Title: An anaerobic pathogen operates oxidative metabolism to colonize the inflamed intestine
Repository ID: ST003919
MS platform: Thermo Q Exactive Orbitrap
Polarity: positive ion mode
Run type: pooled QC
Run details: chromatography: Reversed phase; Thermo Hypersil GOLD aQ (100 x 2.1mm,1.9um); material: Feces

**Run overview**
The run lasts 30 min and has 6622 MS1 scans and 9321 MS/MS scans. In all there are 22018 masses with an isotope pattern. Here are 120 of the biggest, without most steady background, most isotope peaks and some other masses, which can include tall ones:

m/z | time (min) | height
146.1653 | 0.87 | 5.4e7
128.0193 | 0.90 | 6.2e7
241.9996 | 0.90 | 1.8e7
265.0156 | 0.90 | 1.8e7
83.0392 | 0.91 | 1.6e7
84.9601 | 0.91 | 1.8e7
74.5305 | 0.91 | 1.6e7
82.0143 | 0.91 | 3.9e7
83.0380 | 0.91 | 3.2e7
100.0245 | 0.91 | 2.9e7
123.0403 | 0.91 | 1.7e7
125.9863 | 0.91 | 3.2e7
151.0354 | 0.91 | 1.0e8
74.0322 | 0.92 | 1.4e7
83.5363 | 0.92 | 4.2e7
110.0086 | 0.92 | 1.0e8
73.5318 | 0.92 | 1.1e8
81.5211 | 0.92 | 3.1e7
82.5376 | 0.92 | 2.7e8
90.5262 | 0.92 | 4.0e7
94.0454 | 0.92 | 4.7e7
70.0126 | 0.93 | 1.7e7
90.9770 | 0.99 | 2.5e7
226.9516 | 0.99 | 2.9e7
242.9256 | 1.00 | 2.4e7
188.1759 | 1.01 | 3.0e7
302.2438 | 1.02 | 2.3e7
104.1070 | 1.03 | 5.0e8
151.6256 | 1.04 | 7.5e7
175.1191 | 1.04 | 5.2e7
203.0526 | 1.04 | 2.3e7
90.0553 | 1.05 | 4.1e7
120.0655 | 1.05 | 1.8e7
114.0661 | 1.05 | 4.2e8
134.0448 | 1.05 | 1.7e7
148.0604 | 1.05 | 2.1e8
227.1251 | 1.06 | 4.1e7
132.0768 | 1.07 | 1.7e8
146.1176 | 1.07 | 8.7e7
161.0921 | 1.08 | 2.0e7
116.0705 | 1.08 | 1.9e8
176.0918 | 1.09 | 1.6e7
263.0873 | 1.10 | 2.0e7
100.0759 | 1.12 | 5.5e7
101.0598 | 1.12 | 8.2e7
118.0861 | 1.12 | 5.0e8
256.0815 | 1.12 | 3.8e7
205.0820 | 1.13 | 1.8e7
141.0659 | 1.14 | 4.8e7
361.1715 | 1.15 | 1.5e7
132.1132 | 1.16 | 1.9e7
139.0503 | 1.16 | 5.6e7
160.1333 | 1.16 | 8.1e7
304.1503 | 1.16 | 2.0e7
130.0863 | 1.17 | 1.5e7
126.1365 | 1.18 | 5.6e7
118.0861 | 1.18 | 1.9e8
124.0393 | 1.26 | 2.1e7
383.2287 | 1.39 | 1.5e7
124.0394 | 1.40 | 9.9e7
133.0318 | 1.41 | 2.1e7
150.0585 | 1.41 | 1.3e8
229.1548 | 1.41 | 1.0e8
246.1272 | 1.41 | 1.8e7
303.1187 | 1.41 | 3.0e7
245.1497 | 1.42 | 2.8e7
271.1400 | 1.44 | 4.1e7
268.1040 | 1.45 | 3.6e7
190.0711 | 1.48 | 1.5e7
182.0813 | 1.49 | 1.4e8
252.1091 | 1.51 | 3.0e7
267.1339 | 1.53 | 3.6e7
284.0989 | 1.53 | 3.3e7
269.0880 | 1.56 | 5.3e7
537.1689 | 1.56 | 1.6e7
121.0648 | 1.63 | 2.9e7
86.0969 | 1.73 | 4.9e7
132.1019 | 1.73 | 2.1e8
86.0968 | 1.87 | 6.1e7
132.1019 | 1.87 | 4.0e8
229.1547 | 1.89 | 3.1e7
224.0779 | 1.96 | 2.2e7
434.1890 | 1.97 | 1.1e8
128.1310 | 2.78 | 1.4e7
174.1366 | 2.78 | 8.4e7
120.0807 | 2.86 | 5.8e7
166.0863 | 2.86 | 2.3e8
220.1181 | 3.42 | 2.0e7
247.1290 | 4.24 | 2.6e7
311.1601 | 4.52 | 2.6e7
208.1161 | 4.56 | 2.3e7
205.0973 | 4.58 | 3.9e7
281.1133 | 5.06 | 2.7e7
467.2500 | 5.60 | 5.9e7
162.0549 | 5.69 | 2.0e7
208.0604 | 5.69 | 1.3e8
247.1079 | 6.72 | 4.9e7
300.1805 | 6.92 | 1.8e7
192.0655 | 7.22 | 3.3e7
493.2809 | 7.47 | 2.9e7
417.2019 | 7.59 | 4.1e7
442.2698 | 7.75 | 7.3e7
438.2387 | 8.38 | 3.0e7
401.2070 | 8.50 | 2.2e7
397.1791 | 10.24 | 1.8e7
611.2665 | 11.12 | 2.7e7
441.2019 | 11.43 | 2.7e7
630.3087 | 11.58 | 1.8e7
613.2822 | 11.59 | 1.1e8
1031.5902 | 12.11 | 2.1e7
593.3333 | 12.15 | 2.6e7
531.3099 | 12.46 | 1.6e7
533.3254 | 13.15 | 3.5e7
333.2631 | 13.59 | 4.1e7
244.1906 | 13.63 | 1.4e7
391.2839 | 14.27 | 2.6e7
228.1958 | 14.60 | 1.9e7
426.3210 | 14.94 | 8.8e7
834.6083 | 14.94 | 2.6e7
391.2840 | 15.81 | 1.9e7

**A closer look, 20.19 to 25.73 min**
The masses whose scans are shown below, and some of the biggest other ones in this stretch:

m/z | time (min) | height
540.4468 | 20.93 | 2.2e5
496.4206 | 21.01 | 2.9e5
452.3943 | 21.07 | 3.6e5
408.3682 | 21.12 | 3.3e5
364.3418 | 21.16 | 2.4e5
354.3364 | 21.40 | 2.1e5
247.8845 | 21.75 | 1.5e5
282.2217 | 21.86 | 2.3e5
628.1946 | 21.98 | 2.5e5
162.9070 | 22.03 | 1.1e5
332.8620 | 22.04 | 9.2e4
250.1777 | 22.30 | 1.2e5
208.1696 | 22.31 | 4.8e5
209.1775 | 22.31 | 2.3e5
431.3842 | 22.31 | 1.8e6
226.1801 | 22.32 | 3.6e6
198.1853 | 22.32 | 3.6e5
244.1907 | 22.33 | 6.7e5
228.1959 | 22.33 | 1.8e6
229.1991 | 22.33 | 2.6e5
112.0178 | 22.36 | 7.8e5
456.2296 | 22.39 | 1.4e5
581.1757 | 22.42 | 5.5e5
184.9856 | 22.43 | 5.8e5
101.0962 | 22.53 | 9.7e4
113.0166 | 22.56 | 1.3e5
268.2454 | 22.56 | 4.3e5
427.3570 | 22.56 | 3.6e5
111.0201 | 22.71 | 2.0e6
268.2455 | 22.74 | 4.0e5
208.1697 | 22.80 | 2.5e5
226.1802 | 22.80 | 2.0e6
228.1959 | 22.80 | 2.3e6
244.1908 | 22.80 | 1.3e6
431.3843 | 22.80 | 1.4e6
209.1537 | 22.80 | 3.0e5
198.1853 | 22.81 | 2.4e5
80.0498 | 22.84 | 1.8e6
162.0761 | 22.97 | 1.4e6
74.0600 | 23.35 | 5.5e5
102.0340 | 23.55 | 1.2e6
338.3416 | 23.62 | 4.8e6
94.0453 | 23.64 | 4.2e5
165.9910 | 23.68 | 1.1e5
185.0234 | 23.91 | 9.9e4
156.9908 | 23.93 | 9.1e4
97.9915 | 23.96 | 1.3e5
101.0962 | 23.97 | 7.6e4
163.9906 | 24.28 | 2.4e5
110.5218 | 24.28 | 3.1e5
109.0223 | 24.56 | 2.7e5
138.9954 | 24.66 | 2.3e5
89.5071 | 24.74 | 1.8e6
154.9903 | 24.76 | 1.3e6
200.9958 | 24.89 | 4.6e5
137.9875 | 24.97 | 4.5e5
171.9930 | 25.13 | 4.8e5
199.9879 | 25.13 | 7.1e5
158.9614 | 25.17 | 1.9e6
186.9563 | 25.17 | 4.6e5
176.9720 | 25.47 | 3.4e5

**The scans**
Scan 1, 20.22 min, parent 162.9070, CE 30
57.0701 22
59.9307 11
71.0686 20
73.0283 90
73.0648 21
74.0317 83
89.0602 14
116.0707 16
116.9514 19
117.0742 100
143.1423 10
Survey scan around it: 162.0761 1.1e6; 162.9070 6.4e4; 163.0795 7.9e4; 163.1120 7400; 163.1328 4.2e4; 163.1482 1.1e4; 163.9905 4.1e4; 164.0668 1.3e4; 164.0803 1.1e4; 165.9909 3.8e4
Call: Unassigned. The spectrum may be mixed.

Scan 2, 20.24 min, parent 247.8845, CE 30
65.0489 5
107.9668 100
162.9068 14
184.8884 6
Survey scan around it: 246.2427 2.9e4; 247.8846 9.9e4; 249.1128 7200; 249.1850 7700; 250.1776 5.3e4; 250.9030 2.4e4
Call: Reads as inorganic or metal-containing ion. This scan alone may not settle the call. Estimated probability 0.78.

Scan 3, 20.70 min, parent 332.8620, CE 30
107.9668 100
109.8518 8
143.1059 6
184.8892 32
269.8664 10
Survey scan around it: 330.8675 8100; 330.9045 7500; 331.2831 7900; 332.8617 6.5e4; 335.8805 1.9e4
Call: Reads as inorganic or metal-containing ion. Estimated probability 0.80.

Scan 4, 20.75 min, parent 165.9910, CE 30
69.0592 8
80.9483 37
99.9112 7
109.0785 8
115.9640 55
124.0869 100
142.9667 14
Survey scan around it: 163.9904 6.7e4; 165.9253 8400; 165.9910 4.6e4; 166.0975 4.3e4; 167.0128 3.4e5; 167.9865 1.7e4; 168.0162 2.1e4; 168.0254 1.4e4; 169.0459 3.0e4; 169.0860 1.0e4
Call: Reads as inorganic or metal-containing ion. Estimated probability 0.80. The spectrum may be mixed.

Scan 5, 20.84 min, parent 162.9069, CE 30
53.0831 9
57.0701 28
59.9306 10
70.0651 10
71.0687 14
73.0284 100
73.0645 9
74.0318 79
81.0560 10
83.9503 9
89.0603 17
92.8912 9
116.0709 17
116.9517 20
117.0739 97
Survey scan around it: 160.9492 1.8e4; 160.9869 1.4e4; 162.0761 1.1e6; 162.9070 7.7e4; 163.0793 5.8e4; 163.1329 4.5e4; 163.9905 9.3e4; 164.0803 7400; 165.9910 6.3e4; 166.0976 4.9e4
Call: Unassigned. The spectrum may be mixed.

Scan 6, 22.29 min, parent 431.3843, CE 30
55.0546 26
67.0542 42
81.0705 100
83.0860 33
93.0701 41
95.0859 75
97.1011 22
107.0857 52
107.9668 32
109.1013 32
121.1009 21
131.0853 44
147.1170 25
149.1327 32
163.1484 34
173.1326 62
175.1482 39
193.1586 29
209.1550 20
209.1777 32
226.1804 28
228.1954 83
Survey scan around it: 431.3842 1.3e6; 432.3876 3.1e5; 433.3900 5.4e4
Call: Fragments with one fitting formula: 173.1326 C13H17+, 163.1484 C12H19+, 149.1327 C11H17+, 147.1170 C11H15+, 131.0853 C10H11+, 121.1009 C9H13+, 109.1013 C8H13+, 107.0857 C8H11+, 97.1011 C7H13+, 95.0859 C7H11+, 93.0701 C7H9+, 83.0860 C6H11+, 67.0542 C5H7+, 55.0546 C4H7+.

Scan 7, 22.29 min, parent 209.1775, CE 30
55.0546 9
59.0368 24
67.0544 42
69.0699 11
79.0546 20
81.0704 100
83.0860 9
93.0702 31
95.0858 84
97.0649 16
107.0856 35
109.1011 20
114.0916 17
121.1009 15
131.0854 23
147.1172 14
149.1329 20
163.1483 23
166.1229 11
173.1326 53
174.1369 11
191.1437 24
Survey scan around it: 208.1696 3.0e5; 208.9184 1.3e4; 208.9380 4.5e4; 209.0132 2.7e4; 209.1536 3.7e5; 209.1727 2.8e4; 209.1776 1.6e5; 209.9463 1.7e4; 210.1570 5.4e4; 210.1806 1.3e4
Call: Fragments with one fitting formula: 166.1229 C10H16NO+, 163.1483 C12H19+, 149.1329 C11H17+. The spectrum may be mixed.

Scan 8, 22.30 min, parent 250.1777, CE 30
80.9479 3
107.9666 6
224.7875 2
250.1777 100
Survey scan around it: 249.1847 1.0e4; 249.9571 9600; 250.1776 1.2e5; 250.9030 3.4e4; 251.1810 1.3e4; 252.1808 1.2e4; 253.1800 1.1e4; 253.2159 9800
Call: Ion formula C13H25NNaO2+; adduct and structure open. Another ion of the same compound would help confirm this.

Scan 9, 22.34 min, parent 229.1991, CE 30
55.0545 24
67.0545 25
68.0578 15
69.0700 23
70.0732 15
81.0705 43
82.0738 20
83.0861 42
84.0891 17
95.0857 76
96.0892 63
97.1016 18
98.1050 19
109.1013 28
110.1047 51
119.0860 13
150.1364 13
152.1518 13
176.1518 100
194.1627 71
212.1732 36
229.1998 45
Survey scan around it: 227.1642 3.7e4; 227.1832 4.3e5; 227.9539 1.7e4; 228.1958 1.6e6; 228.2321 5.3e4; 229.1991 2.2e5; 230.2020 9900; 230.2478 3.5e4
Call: Ion formula C13H26NO2+; adduct and structure open. The selected precursor is its M+1 isotope peak.

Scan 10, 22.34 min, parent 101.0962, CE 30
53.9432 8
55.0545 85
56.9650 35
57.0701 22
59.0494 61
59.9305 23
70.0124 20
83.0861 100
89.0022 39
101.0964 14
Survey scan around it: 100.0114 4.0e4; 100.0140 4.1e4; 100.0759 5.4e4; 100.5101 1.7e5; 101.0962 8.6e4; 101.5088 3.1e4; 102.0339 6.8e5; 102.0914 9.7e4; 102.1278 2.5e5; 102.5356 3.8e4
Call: C6H13O+; most likely C6H12O as [M+H]+. No structure assigned. Estimated probability 0.90. The spectrum may be mixed.
Fragment ions: 55.0545 = C4H7+ (loss of C2H6O); 57.0701 = C4H9+ (loss of C2H4O); 59.0494 = C3H7O+ (loss of C3H6); 83.0861 = C6H11+ (loss of H2O); 101.0964 = precursor
Chance of each structure for C6H12O [M+H]+: Methyl isobutyl ketone, CC(=O)CC(C)C: 0.34; 3-Hexen-1-ol, CCC=CCCO: 0.03; Ethyl isopropyl ketone, CCC(=O)C(C)C: 0.03; none of these: 0.60

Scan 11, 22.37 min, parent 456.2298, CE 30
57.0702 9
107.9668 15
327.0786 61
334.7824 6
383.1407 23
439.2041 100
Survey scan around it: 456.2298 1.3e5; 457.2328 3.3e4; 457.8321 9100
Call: Ion formula probably C26H35NO4P+. Estimated probability 0.54.
Fragment ions: 57.0702 = C4H9+; 327.0786 = C18H16O4P+ (loss of C8H19N); 383.1407 = C22H24O4P+ (loss of C4H11N); 439.2041 = C26H32O4P+ (loss of NH3)

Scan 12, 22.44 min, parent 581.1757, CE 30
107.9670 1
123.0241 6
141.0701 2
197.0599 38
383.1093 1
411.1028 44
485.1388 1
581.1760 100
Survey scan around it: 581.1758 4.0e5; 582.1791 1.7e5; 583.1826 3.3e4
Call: Ranked ion formulas (unconfirmed): C36H28F3O2S+, score 0.26.

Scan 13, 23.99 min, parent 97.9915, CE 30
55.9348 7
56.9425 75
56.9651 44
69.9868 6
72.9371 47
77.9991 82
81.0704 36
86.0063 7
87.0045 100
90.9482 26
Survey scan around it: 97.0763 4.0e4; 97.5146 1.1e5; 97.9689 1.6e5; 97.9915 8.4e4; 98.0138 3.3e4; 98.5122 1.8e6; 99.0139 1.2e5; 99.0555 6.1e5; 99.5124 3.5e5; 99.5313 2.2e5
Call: Reads as inorganic or metal-containing ion. This scan alone may not settle the call. Estimated probability 0.78. The spectrum may be mixed.

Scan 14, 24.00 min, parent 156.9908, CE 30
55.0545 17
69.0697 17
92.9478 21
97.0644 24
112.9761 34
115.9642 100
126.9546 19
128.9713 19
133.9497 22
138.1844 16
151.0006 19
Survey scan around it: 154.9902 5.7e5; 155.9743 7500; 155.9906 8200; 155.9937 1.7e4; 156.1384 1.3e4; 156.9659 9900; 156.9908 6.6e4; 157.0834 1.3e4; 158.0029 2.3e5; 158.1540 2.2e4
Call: Reads as inorganic or metal-containing ion. Estimated probability 0.65.

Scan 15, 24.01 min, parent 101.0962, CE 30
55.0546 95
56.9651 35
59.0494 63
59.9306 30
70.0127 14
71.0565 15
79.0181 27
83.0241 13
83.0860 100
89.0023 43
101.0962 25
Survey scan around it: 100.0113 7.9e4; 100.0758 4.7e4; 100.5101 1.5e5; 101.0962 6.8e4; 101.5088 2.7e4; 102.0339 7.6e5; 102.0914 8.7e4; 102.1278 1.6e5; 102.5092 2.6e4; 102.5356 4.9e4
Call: C6H13O+; most likely C6H12O as [M+H]+. No structure assigned. Estimated probability 0.89. The spectrum may be mixed.
Fragment ions: 55.0546 = C4H7+ (loss of C2H6O); 59.0494 = C3H7O+ (loss of C3H6); 83.0860 = C6H11+ (loss of H2O); 101.0962 = precursor
Chance of each structure for C6H12O [M+H]+: Methyl isobutyl ketone, CC(=O)CC(C)C: 0.34; 3-Hexen-1-ol, CCC=CCCO: 0.03; Ethyl isopropyl ketone, CCC(=O)C(C)C: 0.03; none of these: 0.60

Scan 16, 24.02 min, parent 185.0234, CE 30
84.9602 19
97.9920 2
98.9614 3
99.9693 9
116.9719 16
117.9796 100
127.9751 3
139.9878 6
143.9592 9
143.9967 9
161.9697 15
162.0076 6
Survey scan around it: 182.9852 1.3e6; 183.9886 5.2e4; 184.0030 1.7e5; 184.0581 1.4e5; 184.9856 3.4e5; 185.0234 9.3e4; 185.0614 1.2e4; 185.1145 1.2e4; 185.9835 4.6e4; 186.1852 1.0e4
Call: Reads as inorganic or metal-containing ion. Estimated probability 0.80. The spectrum may be mixed.

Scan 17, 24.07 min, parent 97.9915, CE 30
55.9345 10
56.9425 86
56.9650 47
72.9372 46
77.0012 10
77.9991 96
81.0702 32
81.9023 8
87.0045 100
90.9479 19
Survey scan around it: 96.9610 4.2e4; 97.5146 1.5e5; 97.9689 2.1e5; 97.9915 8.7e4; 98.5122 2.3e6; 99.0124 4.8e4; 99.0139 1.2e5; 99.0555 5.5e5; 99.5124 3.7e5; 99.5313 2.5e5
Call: Reads as inorganic or metal-containing ion. Estimated probability 0.80. The spectrum may be mixed.

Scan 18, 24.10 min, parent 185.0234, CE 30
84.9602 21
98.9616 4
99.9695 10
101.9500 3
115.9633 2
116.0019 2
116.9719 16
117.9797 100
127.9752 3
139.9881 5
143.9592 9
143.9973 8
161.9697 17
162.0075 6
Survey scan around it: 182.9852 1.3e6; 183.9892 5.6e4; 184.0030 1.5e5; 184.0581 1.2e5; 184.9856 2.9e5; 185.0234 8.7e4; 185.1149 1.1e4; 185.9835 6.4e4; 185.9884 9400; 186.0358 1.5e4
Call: Reads as inorganic or metal-containing ion. Estimated probability 0.80. The spectrum may be mixed.

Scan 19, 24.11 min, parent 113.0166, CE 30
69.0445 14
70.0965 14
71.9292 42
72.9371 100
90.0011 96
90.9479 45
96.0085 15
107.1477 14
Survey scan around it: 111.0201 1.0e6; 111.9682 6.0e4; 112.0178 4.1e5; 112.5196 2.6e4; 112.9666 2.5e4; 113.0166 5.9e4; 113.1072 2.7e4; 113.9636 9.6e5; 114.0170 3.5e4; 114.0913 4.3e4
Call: Not annotated. The spectrum may be mixed.

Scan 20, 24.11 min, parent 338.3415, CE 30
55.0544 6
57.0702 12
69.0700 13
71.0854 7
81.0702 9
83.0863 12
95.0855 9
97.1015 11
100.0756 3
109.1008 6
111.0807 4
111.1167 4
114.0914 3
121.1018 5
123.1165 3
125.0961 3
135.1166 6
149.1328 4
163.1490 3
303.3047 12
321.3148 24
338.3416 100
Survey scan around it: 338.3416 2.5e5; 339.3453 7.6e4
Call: FA 22:1 amide, C22H43NO, [M+H]+ (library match). The chain is known only by its carbons and double bonds.
Fragment ions: 55.0544 = C4H7+; 57.0702 = C4H9+; 69.0700 = C5H9+; 71.0854 = C5H11+; 81.0702 = C6H9+; 83.0863 = C6H11+; 95.0855 = C7H11+; 97.1015 = C7H13+; 100.0756 = C5H10NO+; 109.1008 = C8H13+; 111.0807 = C7H11O+; 111.1167 = C8H15+; 114.0914 = C6H12NO+; 121.1018 = C9H13+; 123.1165 = C9H15+; 125.0961 = C8H13O+; 135.1166 = C10H15+; 149.1328 = C11H17+; 163.1490 = C12H19+; 303.3047 = C22H39+ (loss of H2O + NH3); 321.3148 = C22H41O+ (loss of NH3); 338.3416 = precursor

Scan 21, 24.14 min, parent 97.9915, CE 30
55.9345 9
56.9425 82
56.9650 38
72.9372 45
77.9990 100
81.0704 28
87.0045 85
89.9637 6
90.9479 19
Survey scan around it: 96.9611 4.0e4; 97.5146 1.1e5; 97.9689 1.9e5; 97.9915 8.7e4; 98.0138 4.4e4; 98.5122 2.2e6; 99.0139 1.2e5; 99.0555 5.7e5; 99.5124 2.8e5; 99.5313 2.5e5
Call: Reads as magnesium adduct ion (MgC2H4NS+). This scan alone may not settle the call. Estimated probability 0.89. The spectrum may be mixed.

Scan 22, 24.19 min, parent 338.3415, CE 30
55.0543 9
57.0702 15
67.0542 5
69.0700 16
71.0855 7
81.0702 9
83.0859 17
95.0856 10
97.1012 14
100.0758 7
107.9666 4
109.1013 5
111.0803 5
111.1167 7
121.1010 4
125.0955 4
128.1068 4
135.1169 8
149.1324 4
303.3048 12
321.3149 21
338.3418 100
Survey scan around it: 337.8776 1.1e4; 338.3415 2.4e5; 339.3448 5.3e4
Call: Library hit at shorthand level: FA 22:1 amide | C22H43NO | [M+H]+. The chain is known only by its carbons and double bonds.
Fragment ions: 55.0543 = C4H7+; 57.0702 = C4H9+; 67.0542 = C5H7+; 69.0700 = C5H9+; 71.0855 = C5H11+; 81.0702 = C6H9+; 83.0859 = C6H11+; 95.0856 = C7H11+; 97.1012 = C7H13+; 100.0758 = C5H10NO+; 109.1013 = C8H13+; 111.0803 = C7H11O+; 111.1167 = C8H15+; 121.1010 = C9H13+; 125.0955 = C8H13O+; 128.1068 = C7H14NO+; 135.1169 = C10H15+; 149.1324 = C11H17+; 303.3048 = C22H39+ (loss of H2O + NH3); 321.3149 = C22H41O+ (loss of NH3); 338.3418 = precursor

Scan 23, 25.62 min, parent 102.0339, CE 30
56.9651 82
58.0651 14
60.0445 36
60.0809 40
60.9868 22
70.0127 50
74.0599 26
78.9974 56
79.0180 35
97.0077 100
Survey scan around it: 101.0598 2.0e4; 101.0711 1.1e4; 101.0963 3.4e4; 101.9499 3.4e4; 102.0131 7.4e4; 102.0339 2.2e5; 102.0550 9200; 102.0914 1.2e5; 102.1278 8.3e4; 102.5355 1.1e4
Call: No annotation. The spectrum may be mixed.

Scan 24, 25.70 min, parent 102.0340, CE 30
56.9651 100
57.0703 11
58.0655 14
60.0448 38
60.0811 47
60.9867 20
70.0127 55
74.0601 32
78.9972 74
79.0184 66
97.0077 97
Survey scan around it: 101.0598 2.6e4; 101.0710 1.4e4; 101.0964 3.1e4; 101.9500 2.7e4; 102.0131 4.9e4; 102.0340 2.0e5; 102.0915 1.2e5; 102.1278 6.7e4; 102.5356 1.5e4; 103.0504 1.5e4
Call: Unknown. The spectrum may be mixed.

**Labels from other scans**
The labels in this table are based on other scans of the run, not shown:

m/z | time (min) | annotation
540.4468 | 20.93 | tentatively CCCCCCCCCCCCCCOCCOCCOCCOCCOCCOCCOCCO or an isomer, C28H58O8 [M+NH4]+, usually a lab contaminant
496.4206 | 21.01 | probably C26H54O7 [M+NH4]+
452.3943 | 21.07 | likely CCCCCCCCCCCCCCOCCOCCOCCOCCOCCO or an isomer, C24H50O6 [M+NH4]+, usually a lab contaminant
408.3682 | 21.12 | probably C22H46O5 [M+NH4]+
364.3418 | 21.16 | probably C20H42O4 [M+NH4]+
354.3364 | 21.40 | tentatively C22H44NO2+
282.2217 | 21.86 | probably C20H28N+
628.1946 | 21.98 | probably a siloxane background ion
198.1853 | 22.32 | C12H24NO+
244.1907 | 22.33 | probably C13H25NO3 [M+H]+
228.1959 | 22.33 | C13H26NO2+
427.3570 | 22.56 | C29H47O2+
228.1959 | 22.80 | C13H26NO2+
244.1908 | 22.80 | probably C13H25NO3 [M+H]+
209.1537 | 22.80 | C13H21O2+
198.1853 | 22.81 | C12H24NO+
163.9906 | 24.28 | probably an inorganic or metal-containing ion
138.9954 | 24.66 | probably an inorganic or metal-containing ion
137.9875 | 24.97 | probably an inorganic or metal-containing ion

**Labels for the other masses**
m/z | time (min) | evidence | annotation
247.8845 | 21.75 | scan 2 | probably an inorganic or metal-containing ion
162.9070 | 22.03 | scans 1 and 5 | not assigned
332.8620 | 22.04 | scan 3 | probably an inorganic or metal-containing ion
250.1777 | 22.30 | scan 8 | probably C13H25NNaO2+
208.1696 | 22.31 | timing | probably [M+H-2H2O]+ of the molecule that gives 244.1907 (C13H25NO3)
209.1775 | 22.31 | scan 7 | not assigned
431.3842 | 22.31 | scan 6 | not assigned
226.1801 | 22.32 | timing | probably [M+H-H2O]+ of the molecule that gives 244.1907 (C13H25NO3)
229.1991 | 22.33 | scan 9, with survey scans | probably an isotope peak of 228.1959
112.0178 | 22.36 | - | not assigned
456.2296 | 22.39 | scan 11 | tentatively C26H35NO4P+
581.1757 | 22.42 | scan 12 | not assigned
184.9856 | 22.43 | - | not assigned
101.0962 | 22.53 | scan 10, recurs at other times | probably C6H12O [M+H]+ (the spectrum may be mixed) (perhaps background, or a peak's tail)
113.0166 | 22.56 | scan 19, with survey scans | probably an isotope peak of 111.0201
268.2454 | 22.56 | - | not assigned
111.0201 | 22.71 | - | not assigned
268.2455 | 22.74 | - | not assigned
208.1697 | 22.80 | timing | probably [M+H-2H2O]+ of the molecule that gives 244.1908 (C13H25NO3)
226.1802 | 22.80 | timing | probably [M+H-H2O]+ of the molecule that gives 244.1908 (C13H25NO3)
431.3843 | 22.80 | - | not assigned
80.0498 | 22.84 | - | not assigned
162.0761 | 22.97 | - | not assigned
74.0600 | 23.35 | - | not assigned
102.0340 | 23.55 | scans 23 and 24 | not assigned
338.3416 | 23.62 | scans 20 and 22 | putatively FA 22:1 amide, C22H43NO [M+H]+, usually a lab contaminant
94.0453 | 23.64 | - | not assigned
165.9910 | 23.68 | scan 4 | probably an inorganic or metal-containing ion
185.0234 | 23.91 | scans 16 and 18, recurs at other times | probably an inorganic or metal-containing ion (perhaps background, or a peak's tail)
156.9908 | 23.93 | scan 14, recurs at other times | probably an inorganic or metal-containing ion (perhaps background, or a peak's tail)
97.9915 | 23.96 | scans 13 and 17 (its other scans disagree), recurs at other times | probably an inorganic or metal-containing ion (perhaps background, or a peak's tail)
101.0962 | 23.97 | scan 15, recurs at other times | probably C6H12O [M+H]+ (the spectrum may be mixed) (perhaps background, or a peak's tail)
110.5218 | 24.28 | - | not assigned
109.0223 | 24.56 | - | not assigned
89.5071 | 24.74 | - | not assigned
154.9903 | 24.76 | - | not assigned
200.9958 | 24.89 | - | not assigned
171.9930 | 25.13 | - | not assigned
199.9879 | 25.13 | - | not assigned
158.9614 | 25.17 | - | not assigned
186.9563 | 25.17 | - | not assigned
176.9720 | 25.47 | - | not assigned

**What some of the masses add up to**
- At 22.33 min, 3 masses probably come from one molecule, C13H25NO3: 244.1907 [M+H]+, 226.1801 [M+H-H2O]+ and 208.1696 [M+H-2H2O]+.
- At 22.80 min, 3 masses probably come from one molecule, C13H25NO3: 244.1908 [M+H]+, 226.1802 [M+H-H2O]+ and 208.1697 [M+H-2H2O]+.